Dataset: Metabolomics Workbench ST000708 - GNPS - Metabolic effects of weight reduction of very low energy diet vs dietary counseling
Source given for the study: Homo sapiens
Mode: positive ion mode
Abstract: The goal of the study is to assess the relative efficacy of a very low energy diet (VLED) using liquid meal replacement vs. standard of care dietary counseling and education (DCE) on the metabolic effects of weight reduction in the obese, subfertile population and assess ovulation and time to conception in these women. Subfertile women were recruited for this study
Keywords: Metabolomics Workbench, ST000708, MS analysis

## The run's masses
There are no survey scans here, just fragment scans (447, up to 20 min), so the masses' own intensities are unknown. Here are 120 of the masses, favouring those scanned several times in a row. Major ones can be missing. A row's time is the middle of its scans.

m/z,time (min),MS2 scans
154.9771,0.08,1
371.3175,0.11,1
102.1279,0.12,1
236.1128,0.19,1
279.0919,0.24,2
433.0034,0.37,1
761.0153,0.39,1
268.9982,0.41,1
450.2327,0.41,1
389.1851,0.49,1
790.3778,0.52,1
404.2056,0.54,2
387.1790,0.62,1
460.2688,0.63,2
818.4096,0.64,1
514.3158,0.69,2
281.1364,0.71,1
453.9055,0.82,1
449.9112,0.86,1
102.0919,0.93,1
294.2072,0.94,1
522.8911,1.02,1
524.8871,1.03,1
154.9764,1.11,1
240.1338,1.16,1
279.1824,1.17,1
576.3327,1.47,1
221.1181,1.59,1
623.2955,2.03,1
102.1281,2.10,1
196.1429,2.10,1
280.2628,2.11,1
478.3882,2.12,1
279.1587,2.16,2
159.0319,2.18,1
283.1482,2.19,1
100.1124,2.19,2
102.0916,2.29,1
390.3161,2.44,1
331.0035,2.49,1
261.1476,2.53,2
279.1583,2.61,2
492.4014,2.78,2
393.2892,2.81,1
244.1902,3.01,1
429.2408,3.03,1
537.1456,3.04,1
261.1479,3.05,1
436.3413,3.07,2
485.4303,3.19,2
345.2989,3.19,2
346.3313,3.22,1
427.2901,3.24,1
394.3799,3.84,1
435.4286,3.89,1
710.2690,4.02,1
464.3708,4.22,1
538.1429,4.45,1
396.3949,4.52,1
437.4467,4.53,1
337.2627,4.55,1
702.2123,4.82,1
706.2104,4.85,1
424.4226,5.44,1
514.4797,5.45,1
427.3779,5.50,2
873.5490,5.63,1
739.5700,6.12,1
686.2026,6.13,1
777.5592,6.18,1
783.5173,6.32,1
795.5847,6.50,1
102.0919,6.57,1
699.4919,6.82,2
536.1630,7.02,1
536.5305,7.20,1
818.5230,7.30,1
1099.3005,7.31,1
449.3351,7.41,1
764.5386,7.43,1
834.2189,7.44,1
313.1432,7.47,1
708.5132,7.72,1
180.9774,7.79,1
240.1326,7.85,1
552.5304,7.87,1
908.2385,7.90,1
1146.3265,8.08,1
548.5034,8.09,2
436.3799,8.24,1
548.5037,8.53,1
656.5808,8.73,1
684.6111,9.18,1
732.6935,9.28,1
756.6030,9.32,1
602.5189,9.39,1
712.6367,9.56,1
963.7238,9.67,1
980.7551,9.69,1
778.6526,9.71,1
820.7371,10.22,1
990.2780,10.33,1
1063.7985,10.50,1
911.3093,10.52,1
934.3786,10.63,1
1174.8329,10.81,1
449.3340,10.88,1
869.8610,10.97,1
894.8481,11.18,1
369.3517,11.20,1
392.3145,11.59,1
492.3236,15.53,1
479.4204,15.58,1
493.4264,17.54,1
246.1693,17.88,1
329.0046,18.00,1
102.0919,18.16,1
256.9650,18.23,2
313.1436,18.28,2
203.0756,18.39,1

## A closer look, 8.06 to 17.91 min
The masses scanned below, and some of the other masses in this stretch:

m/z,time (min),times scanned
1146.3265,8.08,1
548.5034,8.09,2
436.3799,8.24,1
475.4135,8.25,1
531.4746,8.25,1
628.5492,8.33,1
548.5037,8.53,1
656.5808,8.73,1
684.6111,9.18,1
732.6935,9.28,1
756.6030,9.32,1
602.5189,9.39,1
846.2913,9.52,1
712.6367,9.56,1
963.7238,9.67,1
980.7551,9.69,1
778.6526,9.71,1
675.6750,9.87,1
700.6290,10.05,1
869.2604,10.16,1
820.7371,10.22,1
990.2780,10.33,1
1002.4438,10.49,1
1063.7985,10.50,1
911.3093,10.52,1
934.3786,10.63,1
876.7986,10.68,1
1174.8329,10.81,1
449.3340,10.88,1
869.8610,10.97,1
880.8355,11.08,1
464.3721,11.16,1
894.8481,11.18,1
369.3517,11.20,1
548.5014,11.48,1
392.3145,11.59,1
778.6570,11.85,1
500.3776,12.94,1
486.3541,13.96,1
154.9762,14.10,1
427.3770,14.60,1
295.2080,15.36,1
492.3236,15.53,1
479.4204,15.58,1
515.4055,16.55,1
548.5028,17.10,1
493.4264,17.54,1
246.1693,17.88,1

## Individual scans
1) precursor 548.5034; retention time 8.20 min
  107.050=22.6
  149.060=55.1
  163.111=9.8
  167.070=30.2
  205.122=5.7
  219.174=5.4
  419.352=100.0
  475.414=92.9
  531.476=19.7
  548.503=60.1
The ion is C35H66NO3+. Estimated probability 1.00.
Fragment ions:
  107.050 C7H7O+
  149.060 C9H9O2+
  163.111 C11H15O+
  167.070 C9H11O3+
  205.122 C13H17O2+
  219.174 C15H23O+
  419.352 C27H47O3+
  475.414 C31H55O3+ (loss of C4H11N)
  531.476 C35H63O3+ (loss of NH3)
  548.503 C35H66NO3+ precursor

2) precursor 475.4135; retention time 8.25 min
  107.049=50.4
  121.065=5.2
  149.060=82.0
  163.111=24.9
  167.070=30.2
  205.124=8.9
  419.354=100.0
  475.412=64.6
The ion is C31H55O3+. Estimated probability 1.00. Class: Fatty Acyls.
Fragment ions:
  107.049 C7H7O+
  121.065 C8H9O+
  149.060 C9H9O2+
  163.111 C11H15O+
  167.070 C9H11O3+
  419.354 C27H47O3+ (loss of C4H8)
  475.412 C31H55O3+ precursor

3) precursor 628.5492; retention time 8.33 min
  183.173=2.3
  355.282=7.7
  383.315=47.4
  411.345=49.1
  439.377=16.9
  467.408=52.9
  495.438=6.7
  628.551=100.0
triacylglycerol; TG 34:0; C37H70O6; [M+NH4]+. Sum composition; the individual chains are not resolved.
Fragment ions:
  183.173 C12H23O+
  383.315 C23H43O4+
  411.345 C25H47O4+
  439.377 C27H51O4+
  467.408 C29H55O4+
  495.438 C31H59O4+
  628.551 C37H74NO6+ precursor

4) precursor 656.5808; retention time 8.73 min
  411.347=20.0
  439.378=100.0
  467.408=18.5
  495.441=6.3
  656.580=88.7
Lipid: TG 36:0 (C39H74O6, [M+NH4]+).
Fragment ions:
  411.347 C25H47O4+
  439.378 C27H51O4+
  467.408 C29H55O4+
  495.441 C31H59O4+
  656.580 C39H78NO6+ precursor

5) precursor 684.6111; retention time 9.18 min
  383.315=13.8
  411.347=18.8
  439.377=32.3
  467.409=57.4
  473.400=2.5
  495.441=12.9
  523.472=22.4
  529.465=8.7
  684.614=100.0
triacylglycerol; TG 38:0; C41H78O6; [M+NH4]+.
Fragment ions:
  383.315 C23H43O4+
  411.347 C25H47O4+
  439.377 C27H51O4+
  467.409 C29H55O4+
  495.441 C31H59O4+
  523.472 C33H63O4+
  684.614 C41H82NO6+ precursor

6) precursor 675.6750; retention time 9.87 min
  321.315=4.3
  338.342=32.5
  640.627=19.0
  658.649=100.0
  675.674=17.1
Level 4: C44H87N2O2+.
Fragment ions:
  321.315 C22H41O+
  338.342 C22H44NO+
  658.649 C44H84NO2+ (loss of NH3)
  675.674 C44H87N2O2+ precursor

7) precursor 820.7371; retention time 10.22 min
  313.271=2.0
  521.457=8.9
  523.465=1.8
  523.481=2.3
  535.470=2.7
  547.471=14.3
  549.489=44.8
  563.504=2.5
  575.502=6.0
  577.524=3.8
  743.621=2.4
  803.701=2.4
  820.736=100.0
Level 3: TG 48:2 | C51H94O6 | [M+NH4]+.
Fragment ions:
  521.457 C33H61O4+
  535.470 C34H63O4+
  547.471 C35H63O4+
  549.489 C35H65O4+
  563.504 C36H67O4+
  575.502 C37H67O4+
  820.736 C51H98NO6+ precursor

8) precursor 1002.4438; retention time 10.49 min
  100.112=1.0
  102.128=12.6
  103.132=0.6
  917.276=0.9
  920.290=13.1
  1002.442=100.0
Small ions: 102.128 C6H16N+, 100.112 C6H14N+.

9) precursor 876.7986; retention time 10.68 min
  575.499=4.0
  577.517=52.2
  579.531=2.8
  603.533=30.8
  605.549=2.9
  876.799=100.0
[M+NH4]+ of TG 52:2, C55H102O6 (rule-based lipid annotation).
Fragment ions:
  577.517 C37H69O4+
  579.531 C37H71O4+
  603.533 C39H71O4+
  605.549 C39H73O4+
  876.799 C55H106NO6+ precursor

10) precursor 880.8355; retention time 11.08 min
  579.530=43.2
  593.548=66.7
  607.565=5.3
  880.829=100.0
Likely formula C55H106O6 ([M+NH4]+, ion C55H110NO6+). Estimated probability 1.00. Class: Glycerolipids.
Fragment ions:
  593.548 C38H73O4+
  607.565 C39H75O4+
  880.829 C55H110NO6+ precursor

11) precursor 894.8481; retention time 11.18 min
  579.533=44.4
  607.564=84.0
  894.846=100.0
Likely formula C56H108O6 ([M+NH4]+, ion C56H112NO6+). Estimated probability 0.99.
Fragment ions:
  579.533 C37H71O4+
  607.564 C39H75O4+
  894.846 C56H112NO6+ precursor

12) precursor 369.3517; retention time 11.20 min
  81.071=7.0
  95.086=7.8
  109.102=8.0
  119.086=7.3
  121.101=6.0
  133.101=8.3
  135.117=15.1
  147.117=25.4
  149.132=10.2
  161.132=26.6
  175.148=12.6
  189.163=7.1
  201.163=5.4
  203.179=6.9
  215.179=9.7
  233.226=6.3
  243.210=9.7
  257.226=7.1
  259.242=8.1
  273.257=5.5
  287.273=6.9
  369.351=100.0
The ion is C27H45+. Estimated probability 1.00. Class: Steroids and steroid derivatives.
Fragment ions:
  95.086 C7H11+
  109.102 C8H13+
  119.086 C9H11+
  121.101 C9H13+
  133.101 C10H13+
  135.117 C10H15+
  147.117 C11H15+
  149.132 C11H17+
  161.132 C12H17+
  175.148 C13H19+
  189.163 C14H21+
  201.163 C15H21+
  203.179 C15H23+
  215.179 C16H23+
  233.226 C17H29+
  243.210 C18H27+
  257.226 C19H29+
  259.242 C19H31+
  273.257 C20H33+ (loss of C7H12)
  287.273 C21H35+ (loss of C6H10)
  369.351 C27H45+ precursor

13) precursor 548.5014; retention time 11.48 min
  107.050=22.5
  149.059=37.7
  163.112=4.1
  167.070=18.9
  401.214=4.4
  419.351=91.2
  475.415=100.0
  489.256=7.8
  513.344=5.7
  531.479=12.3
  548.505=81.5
[M+NH4]+ of C35H62O3; probably Irganox 1076, CCCCCCCCCCCCCCCCCCOC(=O)CCc1cc(C(C)(C)C)c(O)c(C(C)(C)C)c1 or a near isomer. Estimated probability 0.87. Class: Fatty Acyls.
Fragment ions:
  107.050 C7H7O+
  149.059 C9H9O2+
  163.112 C11H15O+
  167.070 C9H11O3+
  419.351 C27H47O3+
  475.415 C31H55O3+ (loss of C4H11N)
  531.479 C35H63O3+ (loss of NH3)
  548.505 C35H66NO3+ precursor
Structure candidates for C35H62O3 [M+NH4]+, most likely first:
  Irganox 1076, CCCCCCCCCCCCCCCCCCOC(=O)CCc1cc(C(C)(C)C)c(O)c(C(C)(C)C)c1 (38%)
  octadecyl 3-(2,3-ditert-butyl-4-hydroxyphenyl)propanoate, CCCCCCCCCCCCCCCCCCOC(=O)CCc1ccc(O)c(C(C)(C)C)c1C(C)(C)C (3%)
  something else (59%)

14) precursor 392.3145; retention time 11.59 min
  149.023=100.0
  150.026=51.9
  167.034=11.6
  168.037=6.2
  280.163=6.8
Tentative composition C24H42NO3+. This spectrum alone may not be enough to confirm it. Estimated probability 0.76.
Fragment ions:
  149.023 C8H5O3+

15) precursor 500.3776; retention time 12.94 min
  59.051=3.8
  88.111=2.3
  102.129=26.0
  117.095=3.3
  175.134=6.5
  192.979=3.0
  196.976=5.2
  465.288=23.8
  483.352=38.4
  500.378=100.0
Tentative composition C24H54NO9+. This scan alone may not settle the call.

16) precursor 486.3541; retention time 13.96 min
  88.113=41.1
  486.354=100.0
Tentative composition C28H49NNaO4+. Another ion of the same compound would help confirm this.

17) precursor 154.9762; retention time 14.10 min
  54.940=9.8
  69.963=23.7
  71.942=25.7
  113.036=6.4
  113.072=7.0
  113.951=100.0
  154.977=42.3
Likely inorganic or metal-containing ion. Estimated probability 0.80.

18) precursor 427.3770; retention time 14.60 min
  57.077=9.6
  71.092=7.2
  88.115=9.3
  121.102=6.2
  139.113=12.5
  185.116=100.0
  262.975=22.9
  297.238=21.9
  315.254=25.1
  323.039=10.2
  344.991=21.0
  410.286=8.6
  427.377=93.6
Likely formula C26H50O4 ([M+H]+, ion C26H51O4+).

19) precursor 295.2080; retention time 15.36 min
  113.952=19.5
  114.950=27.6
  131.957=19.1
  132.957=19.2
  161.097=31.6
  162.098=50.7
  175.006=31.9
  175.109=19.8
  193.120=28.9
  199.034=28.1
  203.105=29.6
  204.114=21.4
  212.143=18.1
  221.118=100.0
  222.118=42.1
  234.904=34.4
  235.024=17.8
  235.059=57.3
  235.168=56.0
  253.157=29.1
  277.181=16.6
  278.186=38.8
Not annotated.

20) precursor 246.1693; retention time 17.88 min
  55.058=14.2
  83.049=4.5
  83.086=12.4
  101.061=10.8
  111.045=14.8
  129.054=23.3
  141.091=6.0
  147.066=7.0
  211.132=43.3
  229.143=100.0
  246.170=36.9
Likely formula C12H20O4 ([M+NH4]+, ion C12H24NO4+). Estimated probability 0.96.
Fragment ions:
  83.049 C5H7O+
  83.086 C6H11+
  129.054 C6H9O3+
  141.091 C8H13O2+
  211.132 C12H19O3+ (loss of H2O + NH3)
  229.143 C12H21O4+ (loss of NH3)
  246.170 C12H24NO4+ precursor
Structure candidates for C12H20O4 [M+NH4]+, most likely first:
  1,8-dioxacyclotetradecane-2,7-dione, O=C1CCCCC(=O)OCCCCCCO1 (26%)
  C=CCCCCOC(=O)CCCCC(=O)O (in silico) (5%)
  2-methyl-1,7-dioxacyclotridecane-8,13-dione, CC1CCCCOC(=O)CCCCC(=O)O1 (4%)
  3-methyl-1,7-dioxacyclotridecane-8,13-dione, CC1CCCOC(=O)CCCCC(=O)OC1 (4%)
  something else (61%)

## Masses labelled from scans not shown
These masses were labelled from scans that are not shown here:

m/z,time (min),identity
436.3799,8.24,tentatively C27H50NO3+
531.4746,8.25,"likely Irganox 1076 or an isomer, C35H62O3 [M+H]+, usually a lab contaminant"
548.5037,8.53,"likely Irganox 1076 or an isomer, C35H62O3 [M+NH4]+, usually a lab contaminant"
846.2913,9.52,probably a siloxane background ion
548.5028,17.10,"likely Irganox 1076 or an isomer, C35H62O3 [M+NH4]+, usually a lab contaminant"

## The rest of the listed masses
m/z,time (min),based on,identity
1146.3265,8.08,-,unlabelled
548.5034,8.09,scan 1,C35H66NO3+
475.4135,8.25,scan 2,C31H55O3+
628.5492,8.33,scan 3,"TG 34:0, C37H70O6 [M+NH4]+"
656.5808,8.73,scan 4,"TG 36:0, C39H74O6 [M+NH4]+"
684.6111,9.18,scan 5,"TG 38:0, C41H78O6 [M+NH4]+"
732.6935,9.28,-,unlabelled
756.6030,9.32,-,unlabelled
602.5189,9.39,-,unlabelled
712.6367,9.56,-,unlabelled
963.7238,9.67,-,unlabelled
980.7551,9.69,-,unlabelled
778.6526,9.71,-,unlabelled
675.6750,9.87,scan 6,C44H87N2O2+
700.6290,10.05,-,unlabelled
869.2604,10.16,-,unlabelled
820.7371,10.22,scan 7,"TG 48:2, C51H94O6 [M+NH4]+"
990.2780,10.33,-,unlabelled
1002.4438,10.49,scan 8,unlabelled
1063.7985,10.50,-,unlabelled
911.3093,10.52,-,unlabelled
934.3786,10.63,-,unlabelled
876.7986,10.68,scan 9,"TG 52:2, C55H102O6 [M+NH4]+"
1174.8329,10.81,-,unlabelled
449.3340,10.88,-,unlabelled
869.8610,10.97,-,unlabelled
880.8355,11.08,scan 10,probably C55H106O6 [M+NH4]+
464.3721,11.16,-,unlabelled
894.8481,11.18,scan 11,probably C56H108O6 [M+NH4]+
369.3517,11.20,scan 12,C27H45+
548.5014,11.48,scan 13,"likely Irganox 1076 or an isomer, C35H62O3 [M+NH4]+, usually a lab contaminant"
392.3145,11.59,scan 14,tentatively C24H42NO3+
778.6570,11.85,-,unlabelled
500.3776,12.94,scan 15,tentatively C24H54NO9+
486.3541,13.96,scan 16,tentatively C28H49NNaO4+
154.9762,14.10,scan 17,probably an inorganic or metal-containing ion
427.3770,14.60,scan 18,probably C26H50O4 [M+H]+
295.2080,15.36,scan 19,unlabelled
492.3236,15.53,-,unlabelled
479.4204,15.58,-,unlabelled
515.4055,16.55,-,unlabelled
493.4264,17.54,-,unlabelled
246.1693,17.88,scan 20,probably C12H20O4 [M+NH4]+